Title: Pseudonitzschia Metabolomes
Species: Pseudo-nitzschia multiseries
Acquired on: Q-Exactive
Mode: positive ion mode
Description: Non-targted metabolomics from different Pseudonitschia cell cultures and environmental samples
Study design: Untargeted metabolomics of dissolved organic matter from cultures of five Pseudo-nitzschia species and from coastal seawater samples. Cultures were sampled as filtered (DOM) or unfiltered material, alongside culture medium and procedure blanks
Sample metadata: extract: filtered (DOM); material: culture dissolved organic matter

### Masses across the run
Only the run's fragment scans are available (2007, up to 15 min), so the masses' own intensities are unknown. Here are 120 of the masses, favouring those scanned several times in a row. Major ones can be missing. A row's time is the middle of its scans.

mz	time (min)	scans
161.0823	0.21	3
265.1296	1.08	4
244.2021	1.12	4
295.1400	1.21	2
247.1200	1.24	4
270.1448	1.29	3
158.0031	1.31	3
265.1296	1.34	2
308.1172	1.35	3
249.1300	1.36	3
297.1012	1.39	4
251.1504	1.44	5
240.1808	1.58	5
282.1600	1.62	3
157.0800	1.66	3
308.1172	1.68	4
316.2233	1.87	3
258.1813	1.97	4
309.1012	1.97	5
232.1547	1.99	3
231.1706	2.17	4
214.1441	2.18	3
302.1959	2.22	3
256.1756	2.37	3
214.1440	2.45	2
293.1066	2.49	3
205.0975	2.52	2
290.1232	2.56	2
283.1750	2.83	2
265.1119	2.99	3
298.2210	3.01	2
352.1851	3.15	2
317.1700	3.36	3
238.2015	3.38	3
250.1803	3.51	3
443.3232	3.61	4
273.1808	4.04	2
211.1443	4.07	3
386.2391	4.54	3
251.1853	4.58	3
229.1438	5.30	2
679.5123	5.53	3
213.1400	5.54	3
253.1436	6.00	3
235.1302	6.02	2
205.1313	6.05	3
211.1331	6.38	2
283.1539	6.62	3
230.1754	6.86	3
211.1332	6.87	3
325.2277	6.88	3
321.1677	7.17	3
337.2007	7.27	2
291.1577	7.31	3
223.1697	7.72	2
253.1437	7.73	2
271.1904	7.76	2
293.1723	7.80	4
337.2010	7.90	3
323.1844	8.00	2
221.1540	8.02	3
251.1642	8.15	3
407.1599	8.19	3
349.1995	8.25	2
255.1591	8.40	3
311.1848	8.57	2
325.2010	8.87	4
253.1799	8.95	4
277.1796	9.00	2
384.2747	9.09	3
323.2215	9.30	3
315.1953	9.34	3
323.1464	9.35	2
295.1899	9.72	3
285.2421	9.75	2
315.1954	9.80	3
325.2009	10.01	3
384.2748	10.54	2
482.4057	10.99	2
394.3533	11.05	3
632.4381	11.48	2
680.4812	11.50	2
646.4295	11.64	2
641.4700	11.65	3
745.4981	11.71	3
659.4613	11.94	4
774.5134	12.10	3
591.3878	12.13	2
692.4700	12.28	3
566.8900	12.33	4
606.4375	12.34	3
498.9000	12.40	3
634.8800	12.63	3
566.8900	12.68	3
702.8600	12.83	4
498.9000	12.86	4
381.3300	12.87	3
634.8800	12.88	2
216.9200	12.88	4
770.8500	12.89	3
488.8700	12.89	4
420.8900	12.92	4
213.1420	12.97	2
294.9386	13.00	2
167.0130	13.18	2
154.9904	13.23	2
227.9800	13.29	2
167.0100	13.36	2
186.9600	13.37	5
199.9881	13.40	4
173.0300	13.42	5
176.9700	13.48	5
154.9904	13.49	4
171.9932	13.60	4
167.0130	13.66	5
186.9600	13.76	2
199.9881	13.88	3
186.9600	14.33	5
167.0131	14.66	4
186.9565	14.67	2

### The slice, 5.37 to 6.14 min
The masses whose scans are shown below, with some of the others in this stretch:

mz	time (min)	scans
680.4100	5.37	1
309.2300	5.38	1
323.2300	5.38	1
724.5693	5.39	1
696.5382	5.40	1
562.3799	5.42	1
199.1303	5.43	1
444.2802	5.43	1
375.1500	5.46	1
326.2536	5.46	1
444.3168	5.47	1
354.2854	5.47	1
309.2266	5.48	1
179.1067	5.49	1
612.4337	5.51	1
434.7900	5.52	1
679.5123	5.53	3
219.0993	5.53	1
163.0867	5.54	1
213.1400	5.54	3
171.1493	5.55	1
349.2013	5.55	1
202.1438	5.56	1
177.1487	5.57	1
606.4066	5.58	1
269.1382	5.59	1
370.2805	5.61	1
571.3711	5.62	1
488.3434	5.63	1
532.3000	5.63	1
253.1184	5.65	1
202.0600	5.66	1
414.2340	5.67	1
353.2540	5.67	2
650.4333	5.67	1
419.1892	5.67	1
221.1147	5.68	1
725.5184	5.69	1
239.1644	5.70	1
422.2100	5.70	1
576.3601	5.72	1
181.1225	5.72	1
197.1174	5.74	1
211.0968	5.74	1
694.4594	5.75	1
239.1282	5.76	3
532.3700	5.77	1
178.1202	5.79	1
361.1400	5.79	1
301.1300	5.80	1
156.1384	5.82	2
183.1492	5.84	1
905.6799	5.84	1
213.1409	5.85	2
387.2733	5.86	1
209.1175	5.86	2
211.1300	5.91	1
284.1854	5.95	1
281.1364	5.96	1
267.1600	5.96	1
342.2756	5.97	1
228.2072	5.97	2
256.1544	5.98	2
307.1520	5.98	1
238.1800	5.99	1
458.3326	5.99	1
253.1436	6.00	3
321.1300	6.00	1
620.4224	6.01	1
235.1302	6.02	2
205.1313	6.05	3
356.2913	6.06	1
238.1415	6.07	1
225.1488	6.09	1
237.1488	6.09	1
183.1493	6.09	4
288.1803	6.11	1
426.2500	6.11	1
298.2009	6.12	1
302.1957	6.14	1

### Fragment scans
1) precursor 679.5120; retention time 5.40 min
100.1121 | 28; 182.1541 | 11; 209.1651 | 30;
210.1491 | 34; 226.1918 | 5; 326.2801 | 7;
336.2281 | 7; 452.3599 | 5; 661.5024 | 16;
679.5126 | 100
Tentatively O=C1CCCCC(=O)NCCCCCCNC(=O)CCCCC(=O)NCCCCCCNC(=O)CCCCC(=O)NCCCCCCN1 or a related isomer (C36H66N6O6, [M+H]+). (p = 0.51). Class: Lactams.
Ranked candidates for C36H66N6O6 [M+H]+:
- O=C1CCCCC(=O)NCCCCCCNC(=O)CCCCC(=O)NCCCCCCNC(=O)CCCCC(=O)NCCCCCCN1: 0.35
- other: 0.65
Peaks:
- 100.1121 C6H14N+
- 182.1541 C11H20NO+
- 209.1651 C12H21N2O+
- 210.1491 C12H20NO2+
- 226.1918 C12H24N3O+
- 326.2801 C18H36N3O2+
- 336.2281 C18H30N3O3+
- 452.3599 C24H46N5O3+
- 661.5024 C36H65N6O5+ (loss of H2O)
- 679.5126 C36H67N6O6+ precursor

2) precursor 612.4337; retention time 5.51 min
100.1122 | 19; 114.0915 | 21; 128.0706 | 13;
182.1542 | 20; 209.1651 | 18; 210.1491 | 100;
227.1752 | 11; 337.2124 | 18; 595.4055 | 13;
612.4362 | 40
Ion C31H58N5O7+, likely [M+H]+ of C31H57N5O7; structure open. (p = 0.98). Class: Fatty Acyls.
Peaks:
- 100.1122 C6H14N+
- 114.0915 C6H12NO+
- 128.0706 C6H10NO2+
- 182.1542 C11H20NO+
- 209.1651 C12H21N2O+
- 210.1491 C12H20NO2+
- 227.1752 C12H23N2O2+
- 337.2124 C18H29N2O4+
- 595.4055 C31H55N4O7+ (loss of NH3)
- 612.4362 C31H58N5O7+ precursor

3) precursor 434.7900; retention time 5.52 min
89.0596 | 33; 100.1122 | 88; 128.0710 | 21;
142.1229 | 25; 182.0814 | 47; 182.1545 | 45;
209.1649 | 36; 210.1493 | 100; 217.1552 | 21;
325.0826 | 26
Low-mass fragments fit 142.1229 C8H16NO+, 128.0710 C6H10NO2+, 100.1122 C6H14N+, 89.0596 C4H9O2+. Commonly read as 89.0596 (polyethylene glycol unit), though other structures fit.

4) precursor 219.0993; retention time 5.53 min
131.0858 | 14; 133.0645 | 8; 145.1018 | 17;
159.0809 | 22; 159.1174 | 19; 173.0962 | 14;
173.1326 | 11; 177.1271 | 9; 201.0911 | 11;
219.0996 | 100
Ion C11H16NaO3+, likely [M+Na]+ of C11H16O3; structure open. (p = 0.76).
Peaks:
- 131.0858 C10H11+
- 133.0645 C9H9O+
- 145.1018 C11H13+
- 159.0809 C11H11O+
- 219.0996 C11H16NaO3+ precursor

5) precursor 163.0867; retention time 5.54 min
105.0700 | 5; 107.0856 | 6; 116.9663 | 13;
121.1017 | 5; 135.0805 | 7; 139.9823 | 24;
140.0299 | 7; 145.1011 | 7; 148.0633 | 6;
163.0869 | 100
Ion C9H11N2O+, likely [M+H]+ of C9H10N2O; structure open.

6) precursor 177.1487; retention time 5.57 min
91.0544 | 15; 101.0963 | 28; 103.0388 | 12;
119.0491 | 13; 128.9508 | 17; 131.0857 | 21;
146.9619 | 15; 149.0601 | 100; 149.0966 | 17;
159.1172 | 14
Ion C9H21O3+, likely [M+H]+ of C9H20O3; structure open. Much of the strong signal is not assigned to this ion.

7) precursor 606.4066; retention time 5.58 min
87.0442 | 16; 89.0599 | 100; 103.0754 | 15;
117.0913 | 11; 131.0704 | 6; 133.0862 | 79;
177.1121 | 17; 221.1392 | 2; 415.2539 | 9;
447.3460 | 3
Ion C27H60NO13+, likely [M+NH4]+ of C27H56O13; structure open. (p = 0.98). Class: Organooxygen compounds.
Peaks:
- 87.0442 C4H7O2+
- 89.0599 C4H9O2+
- 103.0754 C5H11O2+
- 117.0913 C6H13O2+
- 131.0704 C6H11O3+
- 133.0862 C6H13O3+
- 177.1121 C8H17O4+
- 415.2539 C18H39O10+ (loss of C9H21NO3)

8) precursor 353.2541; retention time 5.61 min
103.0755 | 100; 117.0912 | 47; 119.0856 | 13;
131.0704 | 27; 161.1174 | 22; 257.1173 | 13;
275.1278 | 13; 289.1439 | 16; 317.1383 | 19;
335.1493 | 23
Ion C17H37O7+, likely [M+H]+ of C17H36O7; structure open. (p = 0.94).
Peaks:
- 103.0755 C5H11O2+
- 117.0912 C6H13O2+
- 119.0856 C9H11+
- 131.0704 C6H11O3+
- 161.1174 C8H17O3+ (loss of C9H20O4)

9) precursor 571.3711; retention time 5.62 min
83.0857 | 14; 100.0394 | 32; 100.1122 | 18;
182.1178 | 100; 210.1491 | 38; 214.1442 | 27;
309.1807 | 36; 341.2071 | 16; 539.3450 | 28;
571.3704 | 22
Ion C28H51N4O8+, likely [M+H]+ of C28H50N4O8; structure open. (p = 0.99). Class: Fatty Acyls.
Ranked candidates for C28H50N4O8 [M+H]+:
- COC(=O)CCC(=O)NCCCCCCNC(=O)CCCCC(=O)NCCCCCCNC(=O)CCC(=O)OC (in silico): 0.15
- other: 0.85
Peaks:
- 83.0857 C6H11+
- 100.0394 C4H6NO2+
- 100.1122 C6H14N+
- 182.1178 C10H16NO2+
- 210.1491 C12H20NO2+
- 214.1442 C11H20NO3+
- 309.1807 C16H25N2O4+
- 341.2071 C17H29N2O5+
- 539.3450 C27H47N4O7+ (loss of CH4O)
- 571.3704 C28H51N4O8+ precursor

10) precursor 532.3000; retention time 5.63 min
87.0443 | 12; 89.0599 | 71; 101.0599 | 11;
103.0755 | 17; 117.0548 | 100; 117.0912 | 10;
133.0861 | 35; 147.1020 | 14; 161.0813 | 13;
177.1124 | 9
Low-mass fragments fit 161.0813 C7H13O4+, 147.1020 C7H15O3+, 133.0861 C6H13O3+, 117.0912 C6H13O2+, 117.0548 C5H9O3+, 103.0755 C5H11O2+, 101.0599 C5H9O2+, 89.0599 C4H9O2+, 87.0443 C4H7O2+. Commonly read as 133.0861 (polyethylene glycol unit), 89.0599 (polyethylene glycol unit), though other structures fit.

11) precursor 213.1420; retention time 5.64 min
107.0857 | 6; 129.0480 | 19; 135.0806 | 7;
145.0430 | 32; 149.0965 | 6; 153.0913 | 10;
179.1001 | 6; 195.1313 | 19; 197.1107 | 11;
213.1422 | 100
Losses from the precursor: H2O to 195.1313. Low-mass fragments fit 107.0857 C8H11+.

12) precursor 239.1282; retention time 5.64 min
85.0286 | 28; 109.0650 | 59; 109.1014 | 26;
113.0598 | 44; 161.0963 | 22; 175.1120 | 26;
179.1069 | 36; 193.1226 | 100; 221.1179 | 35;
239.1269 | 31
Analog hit: Methyl jasmonate | CCC=CCC1C(=O)CCC1CC(=O)OC | [M+H]+ | delta +13.9793 | +O -H2. That gives C13H18O4 ([M+H]+). The formula is firmer than the structure.
Peaks:
- 109.0650 C7H9O+ (loss of C6H10O3)
- 109.1014 C8H13+ (loss of C5H6O4)
- 161.0963 C11H13O+ (loss of C2H6O3)
- 175.1120 C12H15O+ (loss of CH2O2 + H2O)
- 179.1069 C11H15O2+ (loss of C2H4O2)
- 193.1226 C12H17O2+ (loss of CH2O2)
- 221.1179 C13H17O3+ (loss of H2O)
- 239.1269 C13H19O4+ precursor

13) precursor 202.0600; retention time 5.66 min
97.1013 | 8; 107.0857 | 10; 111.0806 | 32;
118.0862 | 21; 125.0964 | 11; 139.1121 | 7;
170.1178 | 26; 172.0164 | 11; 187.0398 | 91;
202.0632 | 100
Unknown.

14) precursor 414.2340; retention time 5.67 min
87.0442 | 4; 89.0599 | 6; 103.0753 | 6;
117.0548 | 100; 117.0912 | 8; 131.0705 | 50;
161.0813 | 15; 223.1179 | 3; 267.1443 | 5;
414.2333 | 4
Ion C17H36NO10+, likely [M+NH4]+ of C17H32O10; structure open. (p = 0.98). Class: Carboxylic acids and derivatives.
Ranked candidates for C17H32O10 [M+NH4]+:
- CCOC(=O)COCCOCCOCCOCCOCCOCC(=O)OC (in silico): 0.16
- COC(=O)CCOCCOCCOCCOCCOCCOCCC(=O)O: 0.03
- other: 0.81
Peaks:
- 89.0599 C4H9O2+
- 103.0753 C5H11O2+
- 117.0548 C5H9O3+
- 117.0912 C6H13O2+
- 131.0705 C6H11O3+
- 161.0813 C7H13O4+
- 267.1443 C11H23O7+ (loss of C6H13NO3)
- 414.2333 C17H36NO10+ precursor

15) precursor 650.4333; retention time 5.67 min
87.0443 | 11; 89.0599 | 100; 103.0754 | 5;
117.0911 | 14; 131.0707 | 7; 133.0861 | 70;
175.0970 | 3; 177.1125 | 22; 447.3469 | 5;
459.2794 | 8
Ion C29H64NO14+, likely [M+NH4]+ of C29H60O14; structure open. (p = 0.91). Class: Organooxygen compounds.
Peaks:
- 87.0443 C4H7O2+
- 89.0599 C4H9O2+
- 103.0754 C5H11O2+
- 117.0911 C6H13O2+
- 131.0707 C6H11O3+
- 133.0861 C6H13O3+
- 177.1125 C8H17O4+
- 459.2794 C20H43O11+ (loss of C9H21NO3)

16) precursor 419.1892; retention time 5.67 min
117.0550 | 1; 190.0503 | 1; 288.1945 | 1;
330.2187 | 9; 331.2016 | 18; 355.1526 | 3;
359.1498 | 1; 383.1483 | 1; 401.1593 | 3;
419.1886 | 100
Elutes with scan 14, and together they fit one molecule, C17H32O10, as [M+NH4]+ there and [M+Na]+ here. So this ion is probably C17H32NaO10+.

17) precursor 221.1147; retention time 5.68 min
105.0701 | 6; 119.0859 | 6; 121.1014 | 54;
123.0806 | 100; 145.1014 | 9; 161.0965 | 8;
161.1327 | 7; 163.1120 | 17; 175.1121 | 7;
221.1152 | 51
Ion C11H18NaO3+, likely [M+Na]+ of C11H18O3; structure open. (p = 0.80).
Peaks:
- 105.0701 C8H9+
- 119.0859 C9H11+
- 121.1014 C9H13+ (loss of C2H5NaO3)
- 123.0806 C8H11O+ (loss of C3H7NaO2)
- 145.1014 C11H13+
- 161.0965 C11H13O+
- 163.1120 C11H15O+
- 221.1152 C11H18NaO3+ precursor

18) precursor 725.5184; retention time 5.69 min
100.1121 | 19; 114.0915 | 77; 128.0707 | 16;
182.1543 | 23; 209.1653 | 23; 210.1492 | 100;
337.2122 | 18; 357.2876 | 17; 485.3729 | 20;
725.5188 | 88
Low-mass fragments fit 128.0707 C6H10NO2+, 114.0915 C6H12NO+, 100.1121 C6H14N+.

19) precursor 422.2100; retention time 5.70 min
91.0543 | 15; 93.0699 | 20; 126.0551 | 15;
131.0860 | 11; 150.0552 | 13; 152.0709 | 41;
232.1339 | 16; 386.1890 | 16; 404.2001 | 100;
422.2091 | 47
Tentative formulas, best first: C23H33ClNO4+, score 0.18. Losses from the precursor: H2O to 404.2001, 2 H2O to 386.1890. Low-mass fragments fit 152.0709 C8H10NO2+, 131.0860 C10H11+, 126.0551 C6H8NO2+, 93.0699 C7H9+, 91.0543 C7H7+. Commonly read as 91.0543 (benzyl or tropylium), though other structures fit.

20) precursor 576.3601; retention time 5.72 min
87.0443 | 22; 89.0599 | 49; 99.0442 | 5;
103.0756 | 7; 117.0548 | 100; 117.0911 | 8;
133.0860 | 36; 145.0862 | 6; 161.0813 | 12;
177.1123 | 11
Ion C25H54NO13+, likely [M+NH4]+ of C25H50O13; structure open. (p = 0.97). Class: Carboxylic acids and derivatives.
Ranked candidates for C25H50O13 [M+NH4]+:
- CCOCCOCCOCCOCCOCCOCCOCCOCCOCCOCCOCC(=O)OC: 0.29
- CCOC(=O)CCOCCOCCOCCOCCOCCOCCOCCOCCOCCOCCO: 0.06
- other: 0.65
Peaks:
- 87.0443 C4H7O2+
- 89.0599 C4H9O2+
- 99.0442 C5H7O2+
- 103.0756 C5H11O2+
- 117.0548 C5H9O3+
- 117.0911 C6H13O2+
- 133.0860 C6H13O3+
- 145.0862 C7H13O3+
- 161.0813 C7H13O4+
- 177.1123 C8H17O4+

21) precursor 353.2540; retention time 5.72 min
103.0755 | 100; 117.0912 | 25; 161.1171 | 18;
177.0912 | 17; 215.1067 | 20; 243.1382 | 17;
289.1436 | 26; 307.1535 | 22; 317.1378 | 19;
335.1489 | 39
Ion C17H37O7+, likely [M+H]+ of C17H36O7; structure open.

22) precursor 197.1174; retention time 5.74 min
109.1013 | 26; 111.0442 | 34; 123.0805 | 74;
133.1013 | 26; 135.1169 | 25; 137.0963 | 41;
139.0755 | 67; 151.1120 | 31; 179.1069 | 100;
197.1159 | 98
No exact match. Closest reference: 5-(6-Methyl-6-hydroxyheptyl)furan-2(5H)-one, CC(C)(O)CCCCCC1C=CC(=O)O1 ([M+H-H2O]+ 195.1380), shifted by +1.9793 (+O -CH2). That gives C11H17O3+. The formula is firmer than the structure.
Peaks:
- 109.1013 C8H13+ (loss of C3H4O3)
- 111.0442 C6H7O2+ (loss of C5H10O)
- 123.0805 C8H11O+ (loss of C3H6O2)
- 133.1013 C10H13+ (loss of CH2O2 + H2O)
- 135.1169 C10H15+ (loss of CH2O3)
- 137.0963 C9H13O+ (loss of C2H4O2)
- 139.0755 C8H11O2+ (loss of C3H6O)
- 151.1120 C10H15O+ (loss of CH2O2)
- 179.1069 C11H15O2+ (loss of H2O)
- 197.1159 C11H17O3+ precursor

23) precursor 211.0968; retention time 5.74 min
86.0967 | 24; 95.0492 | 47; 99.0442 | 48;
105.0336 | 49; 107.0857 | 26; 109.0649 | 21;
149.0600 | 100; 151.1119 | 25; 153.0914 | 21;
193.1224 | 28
Level 4: C11H14O4 | [M+H]+.
Peaks:
- 95.0492 C6H7O+ (loss of C5H8O3)
- 99.0442 C5H7O2+ (loss of C6H8O2)
- 105.0336 C7H5O+ (loss of C4H10O3)
- 107.0857 C8H11+ (loss of C3H4O4)
- 109.0649 C7H9O+ (loss of C4H6O3)
- 149.0600 C9H9O2+ (loss of C2H6O2)
- 153.0914 C9H13O2+ (loss of C2H2O2)

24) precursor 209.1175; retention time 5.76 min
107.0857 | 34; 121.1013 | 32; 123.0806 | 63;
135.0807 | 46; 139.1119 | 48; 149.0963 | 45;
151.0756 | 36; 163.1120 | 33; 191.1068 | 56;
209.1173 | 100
Composition C12H17O3+; not identified further. (p = 1.00).
Peaks:
- 107.0857 C8H11+ (loss of C4H6O3)
- 121.1013 C9H13+ (loss of C3H4O3)
- 123.0806 C8H11O+ (loss of C4H6O2)
- 135.0807 C9H11O+ (loss of C3H6O2)
- 139.1119 C9H15O+ (loss of C3H2O2)
- 149.0963 C10H13O+ (loss of C2H4O2)
- 151.0756 C9H11O2+ (loss of C3H6O)
- 163.1120 C11H15O+ (loss of CH2O2)
- 191.1068 C12H15O2+ (loss of H2O)
- 209.1173 C12H17O3+ precursor

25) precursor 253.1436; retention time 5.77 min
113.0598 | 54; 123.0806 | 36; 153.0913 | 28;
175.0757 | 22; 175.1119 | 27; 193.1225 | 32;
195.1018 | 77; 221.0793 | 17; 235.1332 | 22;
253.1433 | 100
Composition C14H21O4+; not identified further. (p = 0.99).
Peaks:
- 113.0598 C6H9O2+ (loss of C8H12O2)
- 123.0806 C8H11O+ (loss of C6H10O3)
- 153.0913 C9H13O2+ (loss of C5H8O2)
- 175.0757 C11H11O2+
- 175.1119 C12H15O+ (loss of C2H6O3)
- 193.1225 C12H17O2+ (loss of C2H4O2)
- 195.1018 C11H15O3+ (loss of C3H6O)
- 235.1332 C14H19O3+ (loss of H2O)
- 253.1433 C14H21O4+ precursor

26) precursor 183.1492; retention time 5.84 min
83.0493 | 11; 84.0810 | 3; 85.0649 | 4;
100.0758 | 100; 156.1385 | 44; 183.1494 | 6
Ion C10H19N2O+, likely [M+H]+ of C10H18N2O; structure open. (p = 0.91).
Peaks:
- 83.0493 C5H7O+ (loss of C5H12N2)
- 100.0758 C5H10NO+ (loss of C5H9N)
- 156.1385 C9H18NO+ (loss of HCN)
- 183.1494 C10H19N2O+ precursor

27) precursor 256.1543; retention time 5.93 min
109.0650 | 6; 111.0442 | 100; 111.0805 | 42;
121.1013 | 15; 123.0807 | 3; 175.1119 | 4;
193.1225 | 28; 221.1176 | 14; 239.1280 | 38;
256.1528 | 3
Ion C13H22NO4+, likely [M+NH4]+ of C13H18O4; structure open. (p = 0.98).
Peaks:
- 109.0650 C7H9O+ (loss of C6H13NO3)
- 111.0442 C6H7O2+ (loss of C7H15NO2)
- 111.0805 C7H11O+ (loss of C6H11NO3)
- 121.1013 C9H13+ (loss of C4H9NO4)
- 193.1225 C12H17O2+ (loss of CH5NO2)
- 221.1176 C13H17O3+ (loss of H2O + NH3)
- 239.1280 C13H19O4+ (loss of NH3)
- 256.1528 C13H22NO4+ precursor

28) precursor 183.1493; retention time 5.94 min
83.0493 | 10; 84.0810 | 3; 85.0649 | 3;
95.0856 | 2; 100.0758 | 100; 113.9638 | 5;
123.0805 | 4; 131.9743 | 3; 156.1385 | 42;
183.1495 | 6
Composition C10H19N2O+; not identified further. (p = 0.99).
Peaks:
- 83.0493 C5H7O+ (loss of C5H12N2)
- 100.0758 C5H10NO+ (loss of C5H9N)
- 156.1385 C9H18NO+ (loss of HCN)
- 183.1495 C10H19N2O+ precursor

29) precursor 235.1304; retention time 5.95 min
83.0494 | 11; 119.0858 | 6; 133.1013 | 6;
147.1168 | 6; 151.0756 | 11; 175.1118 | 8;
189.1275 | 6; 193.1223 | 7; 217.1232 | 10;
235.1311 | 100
Best ion formula, uncertain: C12H20NaO3+. Possibly formed in the source. (p = 0.78).
Peaks:
- 83.0494 C5H7O+ (loss of C7H13NaO2)
- 119.0858 C9H11+
- 133.1013 C10H13+
- 147.1168 C11H15+
- 151.0756 C9H11O2+
- 175.1118 C12H15O+
- 193.1223 C12H17O2+
- 235.1311 C12H20NaO3+ precursor

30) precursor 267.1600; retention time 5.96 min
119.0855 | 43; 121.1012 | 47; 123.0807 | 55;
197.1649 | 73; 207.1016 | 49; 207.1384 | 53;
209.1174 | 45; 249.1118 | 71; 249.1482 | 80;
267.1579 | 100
Composition C15H23O4+; not identified further. (p = 0.99).
Peaks:
- 119.0855 C9H11+ (loss of C6H12O4)
- 121.1012 C9H13+ (loss of C6H10O4)
- 123.0807 C8H11O+ (loss of C7H12O3)
- 207.1016 C12H15O3+ (loss of C3H8O)
- 207.1384 C13H19O2+ (loss of C2H4O2)
- 209.1174 C12H17O3+ (loss of C3H6O)
- 249.1482 C15H21O3+ (loss of H2O)
- 267.1579 C15H23O4+ precursor

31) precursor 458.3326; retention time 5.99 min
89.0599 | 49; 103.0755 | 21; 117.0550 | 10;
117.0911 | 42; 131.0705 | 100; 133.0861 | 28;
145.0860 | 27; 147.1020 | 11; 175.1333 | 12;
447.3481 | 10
Ion C21H48NO9+, likely [M+NH4]+ of C21H44O9; structure open. (p = 0.99). Class: Organooxygen compounds.
Peaks:
- 89.0599 C4H9O2+
- 103.0755 C5H11O2+
- 117.0550 C5H9O3+
- 117.0911 C6H13O2+
- 131.0705 C6H11O3+
- 133.0861 C6H13O3+
- 145.0860 C7H13O3+
- 147.1020 C7H15O3+
- 175.1333 C9H19O3+

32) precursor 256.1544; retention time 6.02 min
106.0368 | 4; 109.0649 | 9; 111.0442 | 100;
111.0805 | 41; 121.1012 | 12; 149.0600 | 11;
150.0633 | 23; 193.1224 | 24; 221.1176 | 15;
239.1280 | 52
Ion C13H22NO4+, likely [M+NH4]+ of C13H18O4; structure open. (p = 0.98).
Peaks:
- 109.0649 C7H9O+ (loss of C6H13NO3)
- 111.0442 C6H7O2+ (loss of C7H15NO2)
- 111.0805 C7H11O+ (loss of C6H11NO3)
- 121.1012 C9H13+ (loss of C4H9NO4)
- 193.1224 C12H17O2+ (loss of CH5NO2)
- 221.1176 C13H17O3+ (loss of H2O + NH3)
- 239.1280 C13H19O4+ (loss of NH3)

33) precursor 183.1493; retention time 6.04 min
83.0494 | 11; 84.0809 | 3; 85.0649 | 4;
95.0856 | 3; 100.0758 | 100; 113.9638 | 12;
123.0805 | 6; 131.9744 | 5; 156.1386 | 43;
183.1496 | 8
Ion C10H19N2O+, likely [M+H]+ of C10H18N2O; structure open. (p = 0.93).
Peaks:
- 83.0494 C5H7O+ (loss of C5H12N2)
- 85.0649 C5H9O+ (loss of C5H10N2)
- 100.0758 C5H10NO+ (loss of C5H9N)
- 123.0805 C8H11O+ (loss of C2H8N2)
- 156.1386 C9H18NO+ (loss of HCN)
- 183.1496 C10H19N2O+ precursor

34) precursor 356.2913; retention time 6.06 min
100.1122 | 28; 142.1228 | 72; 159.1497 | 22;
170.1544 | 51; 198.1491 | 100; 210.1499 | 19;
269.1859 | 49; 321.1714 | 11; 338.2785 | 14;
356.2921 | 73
Ion C19H38N3O3+, likely [M+H]+ of C19H37N3O3; structure open. (p = 0.85).
Peaks:
- 100.1122 C6H14N+
- 142.1228 C8H16NO+
- 159.1497 C8H19N2O+ (loss of C11H19NO2)
- 170.1544 C10H20NO+ (loss of C9H18N2O2)
- 198.1491 C11H20NO2+ (loss of C8H18N2O)
- 210.1499 C12H20NO2+ (loss of C7H18N2O)
- 269.1859 C14H25N2O3+ (loss of C5H13N)
- 356.2921 C19H38N3O3+ precursor

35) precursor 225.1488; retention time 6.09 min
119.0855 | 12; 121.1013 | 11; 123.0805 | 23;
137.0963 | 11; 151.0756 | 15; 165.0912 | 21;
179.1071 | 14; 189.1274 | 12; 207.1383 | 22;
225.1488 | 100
Ion C13H21O3+, likely [M+H]+ of C13H20O3; structure open. (p = 0.75).
Peaks:
- 119.0855 C9H11+ (loss of C4H10O3)
- 121.1013 C9H13+ (loss of C4H8O3)
- 123.0805 C8H11O+ (loss of C5H10O2)
- 137.0963 C9H13O+ (loss of C4H8O2)
- 151.0756 C9H11O2+ (loss of C4H10O)
- 165.0912 C10H13O2+ (loss of C3H8O)
- 179.1071 C11H15O2+ (loss of C2H6O)
- 189.1274 C13H17O+ (loss of 2 H2O)
- 207.1383 C13H19O2+ (loss of H2O)
- 225.1488 C13H21O3+ precursor

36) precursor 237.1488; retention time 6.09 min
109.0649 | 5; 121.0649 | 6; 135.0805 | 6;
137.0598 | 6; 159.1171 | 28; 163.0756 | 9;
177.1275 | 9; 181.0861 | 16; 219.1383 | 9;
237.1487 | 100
Ion C14H21O3+, likely [M+H]+ of C14H20O3; structure open. (p = 0.90).
Peaks:
- 109.0649 C7H9O+ (loss of C7H12O2)
- 121.0649 C8H9O+ (loss of C6H12O2)
- 135.0805 C9H11O+ (loss of C5H10O2)
- 137.0598 C8H9O2+ (loss of C6H12O)
- 159.1171 C12H15+ (loss of C2H6O3)
- 163.0756 C10H11O2+ (loss of C4H10O)
- 177.1275 C12H17O+ (loss of C2H4O2)
- 181.0861 C10H13O3+ (loss of C4H8)
- 219.1383 C14H19O2+ (loss of H2O)
- 237.1487 C14H21O3+ precursor

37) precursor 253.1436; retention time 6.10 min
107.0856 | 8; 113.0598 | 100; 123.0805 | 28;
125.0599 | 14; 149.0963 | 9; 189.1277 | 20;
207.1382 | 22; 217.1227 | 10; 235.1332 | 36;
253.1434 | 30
Composition C14H21O4+; not identified further. (p = 0.99).
Peaks:
- 107.0856 C8H11+ (loss of C6H10O4)
- 113.0598 C6H9O2+ (loss of C8H12O2)
- 123.0805 C8H11O+ (loss of C6H10O3)
- 125.0599 C7H9O2+ (loss of C7H12O2)
- 149.0963 C10H13O+ (loss of C4H8O3)
- 189.1277 C13H17O+ (loss of CH2O2 + H2O)
- 207.1382 C13H19O2+ (loss of CH2O2)
- 217.1227 C14H17O2+ (loss of 2 H2O)
- 235.1332 C14H19O3+ (loss of H2O)
- 253.1434 C14H21O4+ precursor

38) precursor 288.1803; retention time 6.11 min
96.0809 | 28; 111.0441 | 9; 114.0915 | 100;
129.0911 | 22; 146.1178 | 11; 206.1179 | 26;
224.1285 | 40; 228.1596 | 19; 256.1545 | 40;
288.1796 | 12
Ion C14H26NO5+, likely [M+H]+ of C14H25NO5; structure open. (p = 1.00). Class: Fatty Acyls.
Ranked candidates for C14H25NO5 [M+H]+:
- COC(=O)CCCCCNC(=O)CCCCCC(=O)O (in silico): 0.10
- COC(=O)CCCCCNC(=O)CCCCC(=O)OC (in silico): 0.05
- other: 0.85
Peaks:
- 96.0809 C6H10N+ (loss of C8H16O5)
- 111.0441 C6H7O2+ (loss of C8H19NO3)
- 114.0915 C6H12NO+ (loss of C8H14O4)
- 129.0911 C7H13O2+ (loss of C7H13NO3)
- 146.1178 C7H16NO2+ (loss of C7H10O3)
- 206.1179 C12H16NO2+
- 224.1285 C12H18NO3+
- 228.1596 C12H22NO3+ (loss of C2H4O2)
- 256.1545 C13H22NO4+ (loss of CH4O)
- 288.1796 C14H26NO5+ precursor

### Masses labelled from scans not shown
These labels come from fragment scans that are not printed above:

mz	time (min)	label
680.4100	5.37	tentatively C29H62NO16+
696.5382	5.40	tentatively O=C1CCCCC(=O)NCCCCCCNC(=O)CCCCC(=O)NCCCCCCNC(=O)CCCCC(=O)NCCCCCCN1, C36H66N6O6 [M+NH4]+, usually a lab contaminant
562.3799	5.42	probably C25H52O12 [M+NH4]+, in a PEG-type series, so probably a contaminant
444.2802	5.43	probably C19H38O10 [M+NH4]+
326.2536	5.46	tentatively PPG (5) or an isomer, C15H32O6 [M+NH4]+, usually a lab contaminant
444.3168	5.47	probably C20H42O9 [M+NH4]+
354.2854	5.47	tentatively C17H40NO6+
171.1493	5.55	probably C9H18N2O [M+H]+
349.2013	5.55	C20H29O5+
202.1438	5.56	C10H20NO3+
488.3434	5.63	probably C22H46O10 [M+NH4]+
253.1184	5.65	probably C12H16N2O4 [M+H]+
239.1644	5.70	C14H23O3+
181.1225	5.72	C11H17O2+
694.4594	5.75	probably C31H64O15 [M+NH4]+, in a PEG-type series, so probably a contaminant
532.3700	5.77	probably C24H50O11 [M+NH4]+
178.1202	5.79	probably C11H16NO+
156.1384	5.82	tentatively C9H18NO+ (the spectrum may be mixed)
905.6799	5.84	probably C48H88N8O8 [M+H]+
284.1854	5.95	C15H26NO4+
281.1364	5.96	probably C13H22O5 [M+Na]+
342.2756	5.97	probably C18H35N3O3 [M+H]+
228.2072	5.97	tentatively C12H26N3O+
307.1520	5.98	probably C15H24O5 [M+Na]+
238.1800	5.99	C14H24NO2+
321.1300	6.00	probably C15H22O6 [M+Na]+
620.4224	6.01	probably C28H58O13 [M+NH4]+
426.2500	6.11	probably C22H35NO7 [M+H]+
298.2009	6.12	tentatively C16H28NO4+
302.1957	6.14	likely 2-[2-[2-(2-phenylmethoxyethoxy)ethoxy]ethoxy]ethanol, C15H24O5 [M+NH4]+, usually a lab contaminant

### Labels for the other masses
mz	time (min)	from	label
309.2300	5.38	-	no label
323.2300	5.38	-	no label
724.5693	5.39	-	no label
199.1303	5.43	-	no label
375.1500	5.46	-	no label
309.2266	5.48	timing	probably [M+H]+ of the molecule that gives 326.2536 (tentatively PPG (5) or an isomer), usually a lab contaminant
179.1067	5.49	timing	probably [M+H-H2O]+ of the molecule that gives 219.0993 (C11H16O3)
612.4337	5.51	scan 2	probably C31H57N5O7 [M+H]+
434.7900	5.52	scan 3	no label
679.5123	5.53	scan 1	tentatively O=C1CCCCC(=O)NCCCCCCNC(=O)CCCCC(=O)NCCCCCCNC(=O)CCCCC(=O)NCCCCCCN1 or an isomer, C36H66N6O6 [M+H]+, usually a lab contaminant
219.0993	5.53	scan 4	probably C11H16O3 [M+Na]+
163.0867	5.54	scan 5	probably C9H10N2O [M+H]+
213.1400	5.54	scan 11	no label
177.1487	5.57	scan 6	probably C9H20O3 [M+H]+ (the spectrum may be mixed)
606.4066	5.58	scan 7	probably C27H56O13 [M+NH4]+, in a PEG-type series, so probably a contaminant
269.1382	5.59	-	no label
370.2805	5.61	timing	probably [M+NH4]+ of the molecule that gives 353.2540 (C17H36O7)
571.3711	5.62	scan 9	probably C28H50N4O8 [M+H]+
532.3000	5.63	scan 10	no label
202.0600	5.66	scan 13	no label
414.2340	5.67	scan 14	probably C17H32O10 [M+NH4]+
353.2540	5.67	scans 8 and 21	probably C17H36O7 [M+H]+
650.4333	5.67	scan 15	probably C29H60O14 [M+NH4]+, in a PEG-type series, so probably a contaminant
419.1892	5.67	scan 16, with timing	probably [M+Na]+ of the molecule that gives 414.2340 (C17H32O10)
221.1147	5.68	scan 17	probably C11H18O3 [M+Na]+
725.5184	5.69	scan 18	no label
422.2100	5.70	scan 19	no label
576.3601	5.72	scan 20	probably C25H50O13 [M+NH4]+
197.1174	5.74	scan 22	C11H17O3+
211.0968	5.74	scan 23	probably C11H14O4 [M+H]+
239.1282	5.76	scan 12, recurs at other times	probably C13H18O4 [M+H]+ (perhaps background, or a peak's tail)
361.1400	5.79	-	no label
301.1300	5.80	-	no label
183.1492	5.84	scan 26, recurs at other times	probably C10H18N2O [M+H]+ (perhaps background, or a peak's tail)
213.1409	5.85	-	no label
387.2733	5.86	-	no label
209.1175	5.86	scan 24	C12H17O3+
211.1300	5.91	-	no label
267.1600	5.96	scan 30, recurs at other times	C15H23O4+ (perhaps background, or a peak's tail)
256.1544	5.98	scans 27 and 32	probably C13H18O4 [M+NH4]+
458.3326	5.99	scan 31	probably C21H44O9 [M+NH4]+
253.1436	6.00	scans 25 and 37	C14H21O4+
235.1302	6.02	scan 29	tentatively C12H20NaO3+
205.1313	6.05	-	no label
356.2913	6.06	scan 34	probably C19H37N3O3 [M+H]+
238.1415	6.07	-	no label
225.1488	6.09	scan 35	probably C13H20O3 [M+H]+
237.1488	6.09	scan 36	probably C14H20O3 [M+H]+
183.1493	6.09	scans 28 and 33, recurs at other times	probably C10H18N2O [M+H]+ (perhaps background, or a peak's tail)
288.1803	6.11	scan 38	probably C14H25NO5 [M+H]+

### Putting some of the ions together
- At 5.46 min, 2 masses probably come from one molecule, tentatively PPG (5) or an isomer (C15H32O6), usually a lab contaminant: 326.2536 [M+NH4]+ and 309.2266 [M+H]+.
- At 5.53 min, 2 masses probably come from one molecule, C11H16O3: 219.0993 [M+Na]+ and 179.1067 [M+H-H2O]+.
- At 5.67 min, 2 masses probably come from one molecule, C17H32O10: 414.2340 [M+NH4]+ and 419.1892 [M+Na]+.
- At 5.67 min, 2 masses probably come from one molecule, C17H36O7: 353.2540 [M+H]+ and 370.2805 [M+NH4]+.